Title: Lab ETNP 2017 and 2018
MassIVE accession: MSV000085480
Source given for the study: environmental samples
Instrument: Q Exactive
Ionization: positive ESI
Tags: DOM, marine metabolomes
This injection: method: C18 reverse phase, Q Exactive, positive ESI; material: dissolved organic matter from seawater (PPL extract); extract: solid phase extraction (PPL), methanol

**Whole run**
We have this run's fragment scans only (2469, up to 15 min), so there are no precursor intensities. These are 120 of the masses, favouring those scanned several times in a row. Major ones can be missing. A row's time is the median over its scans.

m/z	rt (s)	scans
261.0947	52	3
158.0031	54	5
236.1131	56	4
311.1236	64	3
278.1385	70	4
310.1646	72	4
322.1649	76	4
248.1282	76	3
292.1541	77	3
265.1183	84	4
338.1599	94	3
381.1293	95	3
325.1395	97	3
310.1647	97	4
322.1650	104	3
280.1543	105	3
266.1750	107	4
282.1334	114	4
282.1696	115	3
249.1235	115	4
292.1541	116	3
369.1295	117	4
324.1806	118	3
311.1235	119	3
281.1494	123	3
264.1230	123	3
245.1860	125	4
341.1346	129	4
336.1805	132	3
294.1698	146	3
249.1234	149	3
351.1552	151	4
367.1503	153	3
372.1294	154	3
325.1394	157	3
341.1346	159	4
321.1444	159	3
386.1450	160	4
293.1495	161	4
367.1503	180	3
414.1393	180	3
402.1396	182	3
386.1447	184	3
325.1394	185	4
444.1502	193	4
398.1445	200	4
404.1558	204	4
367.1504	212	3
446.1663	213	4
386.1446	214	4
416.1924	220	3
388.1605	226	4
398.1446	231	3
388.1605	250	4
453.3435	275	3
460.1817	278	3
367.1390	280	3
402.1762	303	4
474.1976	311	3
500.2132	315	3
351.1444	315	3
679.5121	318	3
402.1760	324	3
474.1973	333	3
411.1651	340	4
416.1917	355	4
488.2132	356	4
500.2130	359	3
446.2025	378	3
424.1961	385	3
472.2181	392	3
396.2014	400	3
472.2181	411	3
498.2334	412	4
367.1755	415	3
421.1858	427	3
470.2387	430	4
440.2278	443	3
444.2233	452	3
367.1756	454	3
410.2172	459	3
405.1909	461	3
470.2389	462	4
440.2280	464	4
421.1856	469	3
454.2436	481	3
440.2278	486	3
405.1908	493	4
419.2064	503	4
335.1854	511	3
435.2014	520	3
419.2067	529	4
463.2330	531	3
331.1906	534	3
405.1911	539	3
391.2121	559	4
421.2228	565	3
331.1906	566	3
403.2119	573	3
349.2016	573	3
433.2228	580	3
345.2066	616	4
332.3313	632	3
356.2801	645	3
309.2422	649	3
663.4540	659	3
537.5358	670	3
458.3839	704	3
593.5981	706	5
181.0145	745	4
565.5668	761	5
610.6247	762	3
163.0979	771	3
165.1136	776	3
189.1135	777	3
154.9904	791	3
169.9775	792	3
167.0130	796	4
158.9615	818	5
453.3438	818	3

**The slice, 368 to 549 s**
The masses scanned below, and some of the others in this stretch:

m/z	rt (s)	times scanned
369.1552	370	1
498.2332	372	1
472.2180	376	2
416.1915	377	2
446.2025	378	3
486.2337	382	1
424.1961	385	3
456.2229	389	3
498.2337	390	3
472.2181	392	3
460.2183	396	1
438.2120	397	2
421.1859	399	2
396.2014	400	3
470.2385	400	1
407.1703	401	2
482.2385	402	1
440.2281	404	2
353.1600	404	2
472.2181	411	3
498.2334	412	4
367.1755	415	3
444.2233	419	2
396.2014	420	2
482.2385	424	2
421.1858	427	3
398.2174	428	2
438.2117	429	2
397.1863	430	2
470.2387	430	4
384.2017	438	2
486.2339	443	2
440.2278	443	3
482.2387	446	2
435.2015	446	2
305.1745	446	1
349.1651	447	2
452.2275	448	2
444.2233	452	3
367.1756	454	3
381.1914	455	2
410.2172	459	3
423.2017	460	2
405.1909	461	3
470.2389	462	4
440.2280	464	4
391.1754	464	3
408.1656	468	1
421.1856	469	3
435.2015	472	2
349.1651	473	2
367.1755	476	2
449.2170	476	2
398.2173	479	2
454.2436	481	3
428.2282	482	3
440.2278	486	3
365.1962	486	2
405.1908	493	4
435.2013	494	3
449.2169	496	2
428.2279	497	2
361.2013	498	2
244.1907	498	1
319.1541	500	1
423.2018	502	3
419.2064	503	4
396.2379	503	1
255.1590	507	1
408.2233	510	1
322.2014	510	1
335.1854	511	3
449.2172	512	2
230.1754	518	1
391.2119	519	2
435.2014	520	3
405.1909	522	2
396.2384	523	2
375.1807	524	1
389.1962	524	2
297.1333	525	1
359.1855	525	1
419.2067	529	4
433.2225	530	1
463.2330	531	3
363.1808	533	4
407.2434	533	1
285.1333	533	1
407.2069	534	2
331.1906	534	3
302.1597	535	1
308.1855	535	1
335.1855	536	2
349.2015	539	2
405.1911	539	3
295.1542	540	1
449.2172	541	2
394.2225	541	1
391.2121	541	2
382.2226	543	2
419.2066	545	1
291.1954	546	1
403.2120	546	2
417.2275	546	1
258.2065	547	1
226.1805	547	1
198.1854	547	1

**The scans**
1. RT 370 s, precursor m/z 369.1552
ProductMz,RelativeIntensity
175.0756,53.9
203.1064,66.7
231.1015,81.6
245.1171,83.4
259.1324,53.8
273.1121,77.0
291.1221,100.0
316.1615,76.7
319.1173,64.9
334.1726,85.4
C18H25O8+; most likely C18H24O8 as [M+H]+. No structure assigned.
Fragment ions:
  319.1173 C17H19O6+
  291.1221 C16H19O5+ (C2H6O3 lost)
  273.1121 C16H17O4+
  259.1324 C16H19O3+
  245.1171 C15H17O3+
  231.1015 C14H15O3+
  203.1064 C13H15O2+
  175.0756 C11H11O2+

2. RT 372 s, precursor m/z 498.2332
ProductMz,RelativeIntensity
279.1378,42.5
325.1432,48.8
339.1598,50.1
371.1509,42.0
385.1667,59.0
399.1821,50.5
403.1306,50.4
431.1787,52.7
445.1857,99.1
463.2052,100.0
Composition C24H36NO10+; not identified further.

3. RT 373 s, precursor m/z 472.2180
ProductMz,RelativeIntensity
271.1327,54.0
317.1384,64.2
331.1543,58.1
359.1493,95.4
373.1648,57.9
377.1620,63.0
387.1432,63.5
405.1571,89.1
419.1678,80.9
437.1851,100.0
Composition C22H34NO10+; not identified further.

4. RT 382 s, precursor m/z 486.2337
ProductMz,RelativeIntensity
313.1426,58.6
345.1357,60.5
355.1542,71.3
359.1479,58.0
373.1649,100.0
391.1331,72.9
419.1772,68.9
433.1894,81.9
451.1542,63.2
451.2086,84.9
Composition C23H36NO10+; not identified further.

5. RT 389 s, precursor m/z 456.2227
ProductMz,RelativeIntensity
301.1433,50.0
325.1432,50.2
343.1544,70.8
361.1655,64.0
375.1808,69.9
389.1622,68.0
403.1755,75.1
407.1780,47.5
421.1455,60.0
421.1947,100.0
Composition C22H34NO9+; not identified further.

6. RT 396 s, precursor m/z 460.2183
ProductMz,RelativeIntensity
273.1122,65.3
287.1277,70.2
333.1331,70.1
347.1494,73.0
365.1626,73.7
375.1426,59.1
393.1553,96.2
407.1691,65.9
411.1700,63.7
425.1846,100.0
C21H34NO10+; most likely C21H30O10 as [M+NH4]+. No structure assigned.
Fragment ions:
  407.1691 C21H27O8+ (2 H2O + NH3 lost)
  393.1553 C20H25O8+
  375.1426 C20H23O7+
  347.1494 C19H23O6+
  333.1331 C18H21O6+

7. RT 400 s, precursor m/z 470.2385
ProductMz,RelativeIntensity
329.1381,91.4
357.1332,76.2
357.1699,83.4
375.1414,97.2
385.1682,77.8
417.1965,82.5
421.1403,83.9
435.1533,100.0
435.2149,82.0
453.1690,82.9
Composition C23H36NO9+; not identified further. Much of the strong signal is not assigned to this ion.

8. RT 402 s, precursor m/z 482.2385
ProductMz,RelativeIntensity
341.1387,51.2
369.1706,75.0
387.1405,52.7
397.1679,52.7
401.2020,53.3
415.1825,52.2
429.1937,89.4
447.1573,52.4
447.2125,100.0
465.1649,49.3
Composition C24H36NO9+; not identified further.

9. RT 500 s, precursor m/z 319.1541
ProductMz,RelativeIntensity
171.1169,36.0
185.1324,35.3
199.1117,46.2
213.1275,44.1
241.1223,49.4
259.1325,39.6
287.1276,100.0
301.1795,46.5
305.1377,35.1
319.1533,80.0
Composition C18H23O5+; not identified further.
Fragment ions:
  319.1533 precursor
  305.1377 C17H21O5+ (CH2 lost)
  287.1276 C17H19O4+ (CH4O lost)
  259.1325 C16H19O3+ (C2H4O2 lost)
  241.1223 C16H17O2+ (C2H6O3 lost)
  213.1275 C15H17O+
  199.1117 C14H15O+
  185.1324 C14H17+
  171.1169 C13H15+

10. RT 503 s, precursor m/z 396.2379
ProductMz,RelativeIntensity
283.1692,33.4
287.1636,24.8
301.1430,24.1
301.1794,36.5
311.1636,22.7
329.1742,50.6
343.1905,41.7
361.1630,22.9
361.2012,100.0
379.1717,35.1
C21H34NO6+; most likely C21H30O6 as [M+NH4]+. No structure assigned.
Fragment ions:
  361.2012 C21H29O5+ (H2O + NH3 lost)
  343.1905 C21H27O4+ (2 H2O + NH3 lost)
  329.1742 C20H25O4+
  311.1636 C20H23O3+
  301.1794 C19H25O3+
  301.1430 C18H21O4+
  287.1636 C18H23O3+
  283.1692 C19H23O2+

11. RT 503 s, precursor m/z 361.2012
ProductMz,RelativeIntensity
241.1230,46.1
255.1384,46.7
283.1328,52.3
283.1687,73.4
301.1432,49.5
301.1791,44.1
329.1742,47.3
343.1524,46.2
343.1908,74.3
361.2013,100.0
Composition C21H29O5+; not identified further.
Fragment ions:
  361.2013 precursor
  343.1908 C21H27O4+ (H2O lost)
  329.1742 C20H25O4+ (CH4O lost)
  301.1791 C19H25O3+ (C2H4O2 lost)
  301.1432 C18H21O4+ (C3H8O lost)
  283.1687 C19H23O2+ (C2H6O3 lost)
  283.1328 C18H19O3+
  255.1384 C17H19O2+
  241.1230 C16H17O2+

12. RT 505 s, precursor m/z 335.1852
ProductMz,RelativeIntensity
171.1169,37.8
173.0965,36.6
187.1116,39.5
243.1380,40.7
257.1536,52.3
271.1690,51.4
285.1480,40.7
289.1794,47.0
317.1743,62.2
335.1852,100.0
Composition C19H27O5+; not identified further.
Fragment ions:
  335.1852 precursor
  317.1743 C19H25O4+ (H2O lost)
  289.1794 C18H25O3+ (CH2O2 lost)
  285.1480 C18H21O3+
  271.1690 C18H23O2+ (CH2O2 + H2O lost)
  257.1536 C17H21O2+ (C2H6O3 lost)
  243.1380 C16H19O2+ (C3H8O3 lost)
  187.1116 C13H15O+
  173.0965 C12H13O+
  171.1169 C13H15+

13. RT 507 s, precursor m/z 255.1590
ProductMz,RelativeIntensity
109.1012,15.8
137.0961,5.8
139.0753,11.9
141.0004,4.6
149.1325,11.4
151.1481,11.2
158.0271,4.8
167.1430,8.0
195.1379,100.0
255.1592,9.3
Composition C14H23O4+; not identified further.
Fragment ions:
  255.1592 precursor
  195.1379 C12H19O2+ (C2H4O2 lost)
  167.1430 C11H19O+ (C3H4O3 lost)
  151.1481 C11H19+
  149.1325 C11H17+
  139.0753 C8H11O2+
  137.0961 C9H13O+
  109.1012 C8H13+

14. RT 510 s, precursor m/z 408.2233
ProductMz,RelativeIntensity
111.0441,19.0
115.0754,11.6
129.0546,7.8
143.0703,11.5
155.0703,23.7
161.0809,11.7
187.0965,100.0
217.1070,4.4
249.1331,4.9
C18H34NO9+; most likely C18H30O9 as [M+NH4]+. No structure assigned.
Fragment ions:
  249.1331 C11H21O6+
  217.1070 C10H17O5+
  187.0965 C9H15O4+
  161.0809 C7H13O4+
  155.0703 C8H11O3+
  143.0703 C7H11O3+
  129.0546 C6H9O3+
  115.0754 C6H11O2+
  111.0441 C6H7O2+
Candidates for C18H30O9 [M+NH4]+, with the chance of each:
  COC(=O)CCCCC(=O)OCCOCCOC(=O)CCCCC(=O)OC (in silico) (0.16)
  CCCC(C(=O)OC)C(=O)OCCOCCOC(=O)C(CCC)C(=O)OC (0.05)
  COC(=O)C(C(=O)OCCOCCOC(=O)C(C(=O)OC)C(C)C)C(C)C (0.05)
  other (0.74)

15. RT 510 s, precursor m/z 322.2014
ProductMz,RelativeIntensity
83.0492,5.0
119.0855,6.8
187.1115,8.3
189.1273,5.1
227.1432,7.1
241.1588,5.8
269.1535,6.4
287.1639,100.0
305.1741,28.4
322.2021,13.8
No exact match. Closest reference: Psilostachyin B, C=C1C(=O)OC2C1CCC(C)=C1CCC(=O)OC12C ([M+NH4]+ 280.1543), shifted by +42.0470 (+C3H6). Formula C18H24O4, [M+NH4]+. The scaffold is a hypothesis.
Fragment ions:
  322.2021 precursor
  305.1741 C18H25O4+ (NH3 lost)
  287.1639 C18H23O3+ (H2O + NH3 lost)
  269.1535 C18H21O2+ (2 H2O + NH3 lost)
  241.1588 C17H21O+
  227.1432 C16H19O+
  189.1273 C13H17O+
  187.1115 C13H15O+
  119.0855 C9H11+

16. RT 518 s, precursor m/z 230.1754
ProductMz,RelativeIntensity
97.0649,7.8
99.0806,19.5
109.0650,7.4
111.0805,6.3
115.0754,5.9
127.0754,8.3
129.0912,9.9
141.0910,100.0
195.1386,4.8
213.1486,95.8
C12H24NO3+; most likely C12H20O3 as [M+NH4]+. No structure assigned.
Fragment ions:
  213.1486 C12H21O3+ (NH3 lost)
  195.1386 C12H19O2+ (H2O + NH3 lost)
  141.0910 C8H13O2+ (C4H11NO lost)
  129.0912 C7H13O2+
  127.0754 C7H11O2+
  115.0754 C6H11O2+
  111.0805 C7H11O+
  109.0650 C7H9O+
  99.0806 C6H11O+
  97.0649 C6H9O+

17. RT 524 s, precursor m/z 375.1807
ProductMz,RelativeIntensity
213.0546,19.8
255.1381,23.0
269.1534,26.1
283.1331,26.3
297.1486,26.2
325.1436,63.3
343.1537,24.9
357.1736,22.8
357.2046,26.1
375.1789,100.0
Composition C21H27O6+; not identified further.
Fragment ions:
  375.1789 precursor
  343.1537 C20H23O5+ (CH4O lost)
  325.1436 C20H21O4+
  297.1486 C19H21O3+ (C2H6O3 lost)
  283.1331 C18H19O3+ (C3H8O3 lost)
  269.1534 C18H21O2+
  255.1381 C17H19O2+
  213.0546 C13H9O3+

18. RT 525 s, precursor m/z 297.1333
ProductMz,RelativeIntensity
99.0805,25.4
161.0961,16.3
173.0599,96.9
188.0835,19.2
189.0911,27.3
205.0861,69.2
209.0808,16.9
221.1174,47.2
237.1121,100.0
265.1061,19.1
C15H21O6+; most likely C15H20O6 as [M+H]+. No structure assigned.
Fragment ions:
  265.1061 C14H17O5+ (CH4O lost)
  237.1121 C13H17O4+ (C2H4O2 lost)
  221.1174 C13H17O3+ (C2H4O3 lost)
  209.0808 C11H13O4+ (C4H8O2 lost)
  205.0861 C12H13O3+ (C3H8O3 lost)
  189.0911 C12H13O2+
  188.0835 C12H12O2+•
  161.0961 C11H13O+
  99.0805 C6H11O+

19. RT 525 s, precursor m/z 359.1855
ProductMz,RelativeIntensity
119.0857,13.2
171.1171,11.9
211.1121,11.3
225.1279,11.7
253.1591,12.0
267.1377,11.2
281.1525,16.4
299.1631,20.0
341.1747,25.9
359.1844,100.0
Composition C21H27O5+; not identified further.
Fragment ions:
  359.1844 precursor
  341.1747 C21H25O4+ (H2O lost)
  299.1631 C19H23O3+ (C2H4O2 lost)
  281.1525 C19H21O2+ (C2H6O3 lost)
  267.1377 C18H19O2+ (C3H8O3 lost)
  253.1591 C18H21O+
  225.1279 C16H17O+
  211.1121 C15H15O+
  171.1171 C13H15+
  119.0857 C9H11+

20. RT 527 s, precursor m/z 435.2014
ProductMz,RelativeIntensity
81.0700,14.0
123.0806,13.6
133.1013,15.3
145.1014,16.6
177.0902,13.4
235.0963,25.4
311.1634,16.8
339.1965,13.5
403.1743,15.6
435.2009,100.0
Tentative composition C23H31O8+.
Fragment ions:
  435.2009 precursor
  403.1743 C22H27O7+ (CH4O lost)
  339.1965 C22H27O3+ (CH4O5 lost)
  311.1634 C20H23O3+
  235.0963 C13H15O4+
  177.0902 C11H13O2+
  145.1014 C11H13+
  133.1013 C10H13+
  123.0806 C8H11O+
  81.0700 C6H9+

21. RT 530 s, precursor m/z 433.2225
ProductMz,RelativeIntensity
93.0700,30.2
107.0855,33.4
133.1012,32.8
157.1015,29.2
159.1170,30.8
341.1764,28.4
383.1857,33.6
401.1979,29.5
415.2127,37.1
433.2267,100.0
C24H33O7+; most likely C24H32O7 as [M+H]+. No structure assigned.
Fragment ions:
  433.2267 precursor
  415.2127 C24H31O6+ (H2O lost)
  401.1979 C23H29O6+ (CH4O lost)
  383.1857 C23H27O5+
  341.1764 C21H25O4+ (C3H8O3 lost)
  159.1170 C12H15+
  157.1015 C12H13+
  133.1012 C10H13+
  107.0855 C8H11+
  93.0700 C7H9+

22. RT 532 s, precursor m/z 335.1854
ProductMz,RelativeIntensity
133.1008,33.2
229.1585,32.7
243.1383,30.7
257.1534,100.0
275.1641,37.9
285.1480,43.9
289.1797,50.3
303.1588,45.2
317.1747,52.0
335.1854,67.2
Composition C19H27O5+; not identified further.
Fragment ions:
  335.1854 precursor
  317.1747 C19H25O4+ (H2O lost)
  303.1588 C18H23O4+ (CH4O lost)
  289.1797 C18H25O3+ (CH2O2 lost)
  285.1480 C18H21O3+
  275.1641 C17H23O3+ (C2H4O2 lost)
  257.1534 C17H21O2+ (C2H6O3 lost)
  243.1383 C16H19O2+ (C3H8O3 lost)
  229.1585 C16H21O+
  133.1008 C10H13+

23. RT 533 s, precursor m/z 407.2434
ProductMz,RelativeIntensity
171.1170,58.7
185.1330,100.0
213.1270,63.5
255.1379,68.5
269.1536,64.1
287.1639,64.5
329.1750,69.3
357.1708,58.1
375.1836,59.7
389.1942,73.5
Tentative composition C23H35O6+.
Fragment ions:
  329.1750 C20H25O4+
  287.1639 C18H23O3+
  213.1270 C15H17O+
  185.1330 C14H17+
  171.1170 C13H15+

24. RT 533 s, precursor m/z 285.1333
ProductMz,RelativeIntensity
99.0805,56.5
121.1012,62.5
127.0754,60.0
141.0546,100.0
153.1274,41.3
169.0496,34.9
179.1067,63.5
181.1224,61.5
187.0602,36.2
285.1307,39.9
Composition C14H21O6+; not identified further.
Fragment ions:
  285.1307 precursor
  187.0602 C8H11O5+ (C6H10O lost)
  181.1224 C11H17O2+
  179.1067 C11H15O2+
  169.0496 C8H9O4+
  153.1274 C10H17O+
  141.0546 C7H9O3+
  127.0754 C7H11O2+
  121.1012 C9H13+
  99.0805 C6H11O+

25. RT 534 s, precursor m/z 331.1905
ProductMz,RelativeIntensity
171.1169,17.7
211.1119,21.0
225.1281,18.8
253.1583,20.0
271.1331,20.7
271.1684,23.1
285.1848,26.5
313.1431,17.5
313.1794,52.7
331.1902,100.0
Composition C20H27O4+; not identified further.
Fragment ions:
  331.1902 precursor
  313.1794 C20H25O3+ (H2O lost)
  285.1848 C19H25O2+ (CH2O2 lost)
  271.1684 C18H23O2+ (C2H4O2 lost)
  271.1331 C17H19O3+ (C3H8O lost)
  253.1583 C18H21O+ (C2H6O3 lost)
  225.1281 C16H17O+
  211.1119 C15H15O+
  171.1169 C13H15+

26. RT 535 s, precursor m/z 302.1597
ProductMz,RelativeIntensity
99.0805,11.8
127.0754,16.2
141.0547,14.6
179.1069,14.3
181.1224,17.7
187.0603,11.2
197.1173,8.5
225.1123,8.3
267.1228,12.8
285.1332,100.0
C14H24NO6+; most likely C14H20O6 as [M+NH4]+. No structure assigned.
Fragment ions:
  285.1332 C14H21O6+ (NH3 lost)
  267.1228 C14H19O5+ (H2O + NH3 lost)
  225.1123 C12H17O4+ (C2H7NO2 lost)
  197.1173 C11H17O3+
  187.0603 C8H11O5+
  181.1224 C11H17O2+
  179.1069 C11H15O2+
  141.0547 C7H9O3+
  127.0754 C7H11O2+
  99.0805 C6H11O+

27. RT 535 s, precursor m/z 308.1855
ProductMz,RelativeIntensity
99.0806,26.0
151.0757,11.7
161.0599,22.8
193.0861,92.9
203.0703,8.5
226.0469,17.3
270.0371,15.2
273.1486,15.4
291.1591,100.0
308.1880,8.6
C17H26NO4+; most likely C17H22O4 as [M+NH4]+. No structure assigned.
Fragment ions:
  308.1880 precursor
  291.1591 C17H23O4+ (NH3 lost)
  273.1486 C17H21O3+ (H2O + NH3 lost)
  193.0861 C11H13O3+
  161.0599 C10H9O2+
  151.0757 C9H11O2+
  99.0806 C6H11O+

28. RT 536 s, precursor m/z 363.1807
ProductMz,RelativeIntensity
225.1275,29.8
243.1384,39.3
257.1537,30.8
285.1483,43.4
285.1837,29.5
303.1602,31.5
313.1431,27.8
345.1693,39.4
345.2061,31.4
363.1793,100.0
C20H27O6+; most likely C20H26O6 as [M+H]+. No structure assigned.
Fragment ions:
  363.1793 precursor
  345.1693 C20H25O5+ (H2O lost)
  313.1431 C19H21O4+
  303.1602 C18H23O4+ (C2H4O2 lost)
  285.1837 C19H25O2+ (CH2O4 lost)
  285.1483 C18H21O3+ (C2H6O3 lost)
  257.1537 C17H21O2+
  243.1384 C16H19O2+
  225.1275 C16H17O+

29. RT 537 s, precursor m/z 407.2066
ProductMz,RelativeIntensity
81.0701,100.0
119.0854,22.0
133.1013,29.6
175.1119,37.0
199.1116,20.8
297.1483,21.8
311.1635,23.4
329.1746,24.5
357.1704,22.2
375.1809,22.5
C22H31O7+; most likely C22H30O7 as [M+H]+. No structure assigned.
Fragment ions:
  375.1809 C21H27O6+ (CH4O lost)
  357.1704 C21H25O5+
  329.1746 C20H25O4+ (C2H6O3 lost)
  311.1635 C20H23O3+
  297.1483 C19H21O3+
  199.1116 C14H15O+
  175.1119 C12H15O+
  133.1013 C10H13+
  119.0854 C9H11+
  81.0701 C6H9+

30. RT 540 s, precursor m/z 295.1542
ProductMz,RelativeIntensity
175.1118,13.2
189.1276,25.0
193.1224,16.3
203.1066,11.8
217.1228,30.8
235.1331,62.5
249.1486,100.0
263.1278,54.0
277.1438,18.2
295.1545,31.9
C16H23O5+; most likely C16H22O5 as [M+H]+. No structure assigned.
Fragment ions:
  295.1545 precursor
  277.1438 C16H21O4+ (H2O lost)
  263.1278 C15H19O4+ (CH4O lost)
  249.1486 C15H21O3+ (CH2O2 lost)
  235.1331 C14H19O3+ (C2H4O2 lost)
  217.1228 C14H17O2+ (C2H6O3 lost)
  203.1066 C13H15O2+ (C3H8O3 lost)
  193.1224 C12H17O2+
  189.1276 C13H17O+
  175.1118 C12H15O+

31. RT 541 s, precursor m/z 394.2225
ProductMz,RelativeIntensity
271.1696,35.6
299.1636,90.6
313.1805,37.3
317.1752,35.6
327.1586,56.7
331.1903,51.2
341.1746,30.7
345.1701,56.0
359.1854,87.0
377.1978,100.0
C21H32NO6+; most likely C21H28O6 as [M+NH4]+. No structure assigned.
Fragment ions:
  377.1978 C21H29O6+ (NH3 lost)
  359.1854 C21H27O5+ (H2O + NH3 lost)
  345.1701 C20H25O5+
  341.1746 C21H25O4+ (2 H2O + NH3 lost)
  331.1903 C20H27O4+ (CH5NO2 lost)
  327.1586 C20H23O4+
  317.1752 C19H25O4+ (C2H7NO2 lost)
  313.1805 C20H25O3+
  299.1636 C19H23O3+
  271.1696 C18H23O2+

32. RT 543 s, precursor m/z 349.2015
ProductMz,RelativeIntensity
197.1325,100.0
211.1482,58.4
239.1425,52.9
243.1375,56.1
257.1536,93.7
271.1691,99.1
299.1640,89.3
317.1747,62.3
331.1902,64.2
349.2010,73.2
Composition C20H29O5+; not identified further.
Fragment ions:
  349.2010 precursor
  331.1902 C20H27O4+ (H2O lost)
  317.1747 C19H25O4+ (CH4O lost)
  299.1640 C19H23O3+
  271.1691 C18H23O2+ (C2H6O3 lost)
  257.1536 C17H21O2+ (C3H8O3 lost)
  243.1375 C16H19O2+
  239.1425 C17H19O+
  211.1482 C16H19+
  197.1325 C15H17+

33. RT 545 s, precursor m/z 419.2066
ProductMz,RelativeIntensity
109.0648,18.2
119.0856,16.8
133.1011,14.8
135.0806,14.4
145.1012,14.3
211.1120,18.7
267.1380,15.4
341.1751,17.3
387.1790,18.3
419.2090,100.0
Composition C23H31O7+; not identified further.
Fragment ions:
  419.2090 precursor
  387.1790 C22H27O6+ (CH4O lost)
  341.1751 C21H25O4+ (C2H6O3 lost)
  267.1380 C18H19O2+
  211.1120 C15H15O+
  145.1012 C11H13+
  135.0806 C9H11O+
  133.1011 C10H13+
  119.0856 C9H11+
  109.0648 C7H9O+

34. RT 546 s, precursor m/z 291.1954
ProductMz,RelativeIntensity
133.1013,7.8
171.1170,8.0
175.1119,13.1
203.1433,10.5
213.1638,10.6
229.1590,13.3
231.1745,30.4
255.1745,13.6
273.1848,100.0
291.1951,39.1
C18H27O3+; most likely C18H26O3 as [M+H]+. No structure assigned.
Fragment ions:
  291.1951 precursor
  273.1848 C18H25O2+ (H2O lost)
  255.1745 C18H23O+ (2 H2O lost)
  231.1745 C16H23O+ (C2H4O2 lost)
  229.1590 C16H21O+ (C2H6O2 lost)
  213.1638 C16H21+ (C2H6O3 lost)
  203.1433 C14H19O+ (C4H8O2 lost)
  175.1119 C12H15O+
  171.1170 C13H15+
  133.1013 C10H13+

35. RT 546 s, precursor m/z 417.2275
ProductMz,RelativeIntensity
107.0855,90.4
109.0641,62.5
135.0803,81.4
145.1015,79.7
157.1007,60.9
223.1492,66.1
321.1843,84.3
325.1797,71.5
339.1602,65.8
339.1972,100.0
Composition C24H33O6+; not identified further.
Fragment ions:
  339.1972 C22H27O3+ (C2H6O3 lost)
  339.1602 C21H23O4+
  325.1797 C21H25O3+ (C3H8O3 lost)
  321.1843 C22H25O2+
  223.1492 C17H19+
  157.1007 C12H13+
  145.1015 C11H13+
  135.0803 C9H11O+
  109.0641 C7H9O+
  107.0855 C8H11+

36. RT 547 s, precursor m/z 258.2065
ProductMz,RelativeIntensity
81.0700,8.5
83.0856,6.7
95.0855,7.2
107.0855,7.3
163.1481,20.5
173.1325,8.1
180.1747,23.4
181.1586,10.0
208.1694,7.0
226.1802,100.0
C14H28NO3+; most likely C14H27NO3 as [M+H]+. No structure assigned.
Fragment ions:
  226.1802 C13H24NO2+ (CH4O lost)
  208.1694 C13H22NO+
  181.1586 C12H21O+ (C2H7NO2 lost)
  180.1747 C12H22N+ (C2H6O3 lost)
  173.1325 C13H17+
  163.1481 C12H19+
  107.0855 C8H11+
  95.0855 C7H11+
  83.0856 C6H11+
  81.0700 C6H9+
Candidates for C14H27NO3 [M+H]+, with the chance of each:
  COC(=O)CCCCCCCCCCCC(N)=O (in silico) (0.09)
  14-amino-14-oxotetradecanoic acid, NC(=O)CCCCCCCCCCCCC(=O)O (in silico) (0.03)
  other (0.88)

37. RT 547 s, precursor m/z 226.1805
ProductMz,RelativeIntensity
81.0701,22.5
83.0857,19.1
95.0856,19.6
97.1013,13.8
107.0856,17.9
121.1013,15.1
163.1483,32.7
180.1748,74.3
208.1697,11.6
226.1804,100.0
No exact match. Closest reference: Brassylic acid, O=C(O)CCCCCCCCCCCC(=O)O ([M+H-H2O]+ 227.1642), shifted by -0.9840 (+HN -O). Ion formula C13H24NO2+. Suggests O replaced by NH (such as acid to amide). The formula is firmer than the structure.
Fragment ions:
  226.1804 precursor
  208.1697 C13H22NO+ (H2O lost)
  180.1748 C12H22N+ (CH2O2 lost)
  163.1483 C12H19+ (CH5NO2 lost)
  121.1013 C9H13+
  107.0856 C8H11+
  97.1013 C7H13+
  95.0856 C7H11+
  83.0857 C6H11+
  81.0701 C6H9+

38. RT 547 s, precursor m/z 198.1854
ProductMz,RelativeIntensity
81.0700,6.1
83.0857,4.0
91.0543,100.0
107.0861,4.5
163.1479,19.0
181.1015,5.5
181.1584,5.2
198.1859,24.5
Composition C12H24NO+; not identified further.
Fragment ions:
  198.1859 precursor
  181.1584 C12H21O+ (NH3 lost)
  163.1479 C12H19+ (H2O + NH3 lost)
  107.0861 C8H11+
  91.0543 C7H7+
  83.0857 C6H11+
  81.0700 C6H9+

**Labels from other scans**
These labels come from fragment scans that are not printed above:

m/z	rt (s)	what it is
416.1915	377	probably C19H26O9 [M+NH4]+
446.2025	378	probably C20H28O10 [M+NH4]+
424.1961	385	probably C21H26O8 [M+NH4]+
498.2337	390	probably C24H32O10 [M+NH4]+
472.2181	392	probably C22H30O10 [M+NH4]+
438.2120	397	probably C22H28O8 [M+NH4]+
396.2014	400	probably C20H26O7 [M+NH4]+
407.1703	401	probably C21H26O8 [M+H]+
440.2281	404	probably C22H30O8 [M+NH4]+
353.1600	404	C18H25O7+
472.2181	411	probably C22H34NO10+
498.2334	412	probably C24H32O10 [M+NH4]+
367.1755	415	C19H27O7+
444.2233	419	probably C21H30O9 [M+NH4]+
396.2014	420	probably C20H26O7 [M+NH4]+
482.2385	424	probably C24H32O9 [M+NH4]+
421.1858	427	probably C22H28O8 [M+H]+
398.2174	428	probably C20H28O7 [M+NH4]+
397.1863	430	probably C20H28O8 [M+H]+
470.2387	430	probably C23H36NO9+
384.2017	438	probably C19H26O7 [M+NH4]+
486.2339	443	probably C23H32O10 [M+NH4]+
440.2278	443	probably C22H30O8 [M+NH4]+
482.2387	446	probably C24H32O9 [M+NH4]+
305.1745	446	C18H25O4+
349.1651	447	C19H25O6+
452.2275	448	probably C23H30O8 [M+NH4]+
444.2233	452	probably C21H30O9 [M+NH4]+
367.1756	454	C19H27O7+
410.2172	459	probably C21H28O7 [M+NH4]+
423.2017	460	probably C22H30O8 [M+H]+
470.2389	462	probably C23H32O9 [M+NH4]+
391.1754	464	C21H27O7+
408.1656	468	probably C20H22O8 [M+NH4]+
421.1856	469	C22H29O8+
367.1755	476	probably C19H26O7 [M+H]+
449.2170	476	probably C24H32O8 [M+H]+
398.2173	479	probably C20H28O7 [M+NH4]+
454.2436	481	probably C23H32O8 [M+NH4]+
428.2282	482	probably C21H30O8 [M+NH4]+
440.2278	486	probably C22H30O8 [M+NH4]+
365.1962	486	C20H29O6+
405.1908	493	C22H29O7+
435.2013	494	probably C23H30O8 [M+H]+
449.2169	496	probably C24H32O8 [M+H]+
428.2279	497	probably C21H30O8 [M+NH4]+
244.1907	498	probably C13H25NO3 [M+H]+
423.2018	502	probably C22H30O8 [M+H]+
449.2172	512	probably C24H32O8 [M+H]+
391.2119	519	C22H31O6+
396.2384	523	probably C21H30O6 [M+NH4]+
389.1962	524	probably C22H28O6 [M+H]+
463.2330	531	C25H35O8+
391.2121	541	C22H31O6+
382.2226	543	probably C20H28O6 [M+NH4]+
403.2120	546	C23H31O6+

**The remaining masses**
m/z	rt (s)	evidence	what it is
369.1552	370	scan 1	probably C18H24O8 [M+H]+
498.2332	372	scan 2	probably C24H36NO10+
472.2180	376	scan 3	probably C22H34NO10+
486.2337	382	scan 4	probably C23H36NO10+
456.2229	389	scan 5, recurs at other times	probably C22H34NO9+ (perhaps background, or a peak's tail)
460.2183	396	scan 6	probably C21H30O10 [M+NH4]+
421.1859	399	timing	probably [M+H]+ of the molecule that gives 438.2120 (C22H28O8)
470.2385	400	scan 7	probably C23H36NO9+ (the spectrum may be mixed)
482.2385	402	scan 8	probably C24H36NO9+
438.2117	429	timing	probably [M+NH4]+ of the molecule that gives 421.1858 (C22H28O8)
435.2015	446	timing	probably [M+H]+ of the molecule that gives 452.2275 (C23H30O8)
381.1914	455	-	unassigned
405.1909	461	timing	probably [M+H-H2O]+ of the molecule that gives 423.2017 (C22H30O8)
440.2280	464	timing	probably [M+NH4]+ of the molecule that gives 423.2017 (C22H30O8)
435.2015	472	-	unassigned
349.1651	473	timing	probably [M+H-H2O]+ of the molecule that gives 367.1755 (C19H26O7)
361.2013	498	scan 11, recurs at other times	C21H29O5+ (perhaps background, or a peak's tail)
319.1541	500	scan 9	C18H23O5+
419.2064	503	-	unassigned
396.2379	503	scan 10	probably C21H30O6 [M+NH4]+
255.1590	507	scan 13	C14H23O4+
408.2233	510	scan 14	probably C18H30O9 [M+NH4]+
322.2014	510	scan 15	probably C18H24O4 [M+NH4]+
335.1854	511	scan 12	C19H27O5+
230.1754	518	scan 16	probably C12H20O3 [M+NH4]+
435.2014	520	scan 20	tentatively C23H31O8+
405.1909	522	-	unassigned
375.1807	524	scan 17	C21H27O6+
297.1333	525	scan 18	probably C15H20O6 [M+H]+
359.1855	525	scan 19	C21H27O5+
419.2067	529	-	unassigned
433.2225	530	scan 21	probably C24H32O7 [M+H]+
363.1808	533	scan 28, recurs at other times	probably C20H26O6 [M+H]+ (perhaps background, or a peak's tail)
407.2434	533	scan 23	tentatively C23H35O6+
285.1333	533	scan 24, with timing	probably [M+H]+ of the molecule that gives 302.1597 (C14H20O6)
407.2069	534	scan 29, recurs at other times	probably C22H30O7 [M+H]+ (perhaps background, or a peak's tail)
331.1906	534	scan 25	C20H27O4+
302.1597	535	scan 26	probably C14H20O6 [M+NH4]+
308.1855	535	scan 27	probably C17H22O4 [M+NH4]+
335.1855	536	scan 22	C19H27O5+
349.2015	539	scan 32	C20H29O5+
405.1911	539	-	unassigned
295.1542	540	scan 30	probably C16H22O5 [M+H]+
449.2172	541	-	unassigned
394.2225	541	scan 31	probably C21H28O6 [M+NH4]+
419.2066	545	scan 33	C23H31O7+
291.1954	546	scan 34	probably C18H26O3 [M+H]+
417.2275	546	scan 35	C24H33O6+
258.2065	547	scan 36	probably C14H27NO3 [M+H]+
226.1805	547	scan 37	C13H24NO2+
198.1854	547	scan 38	C12H24NO+

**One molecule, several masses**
- At 397 s, 2 masses probably come from one molecule, C22H28O8: 438.2120 [M+NH4]+ and 421.1859 [M+H]+.
- At 427 s, 2 masses probably come from one molecule, C22H28O8: 421.1858 [M+H]+ and 438.2117 [M+NH4]+.
- At 448 s, 2 masses probably come from one molecule, C23H30O8: 452.2275 [M+NH4]+ and 435.2015 [M+H]+.
- At 460 s, 3 masses probably come from one molecule, C22H30O8: 423.2017 [M+H]+, 440.2280 [M+NH4]+ and 405.1909 [M+H-H2O]+.
- At 476 s, 2 masses probably come from one molecule, C19H26O7: 367.1755 [M+H]+ and 349.1651 [M+H-H2O]+.
- At 535 s, 2 masses probably come from one molecule, C14H20O6: 302.1597 [M+NH4]+ and 285.1333 [M+H]+.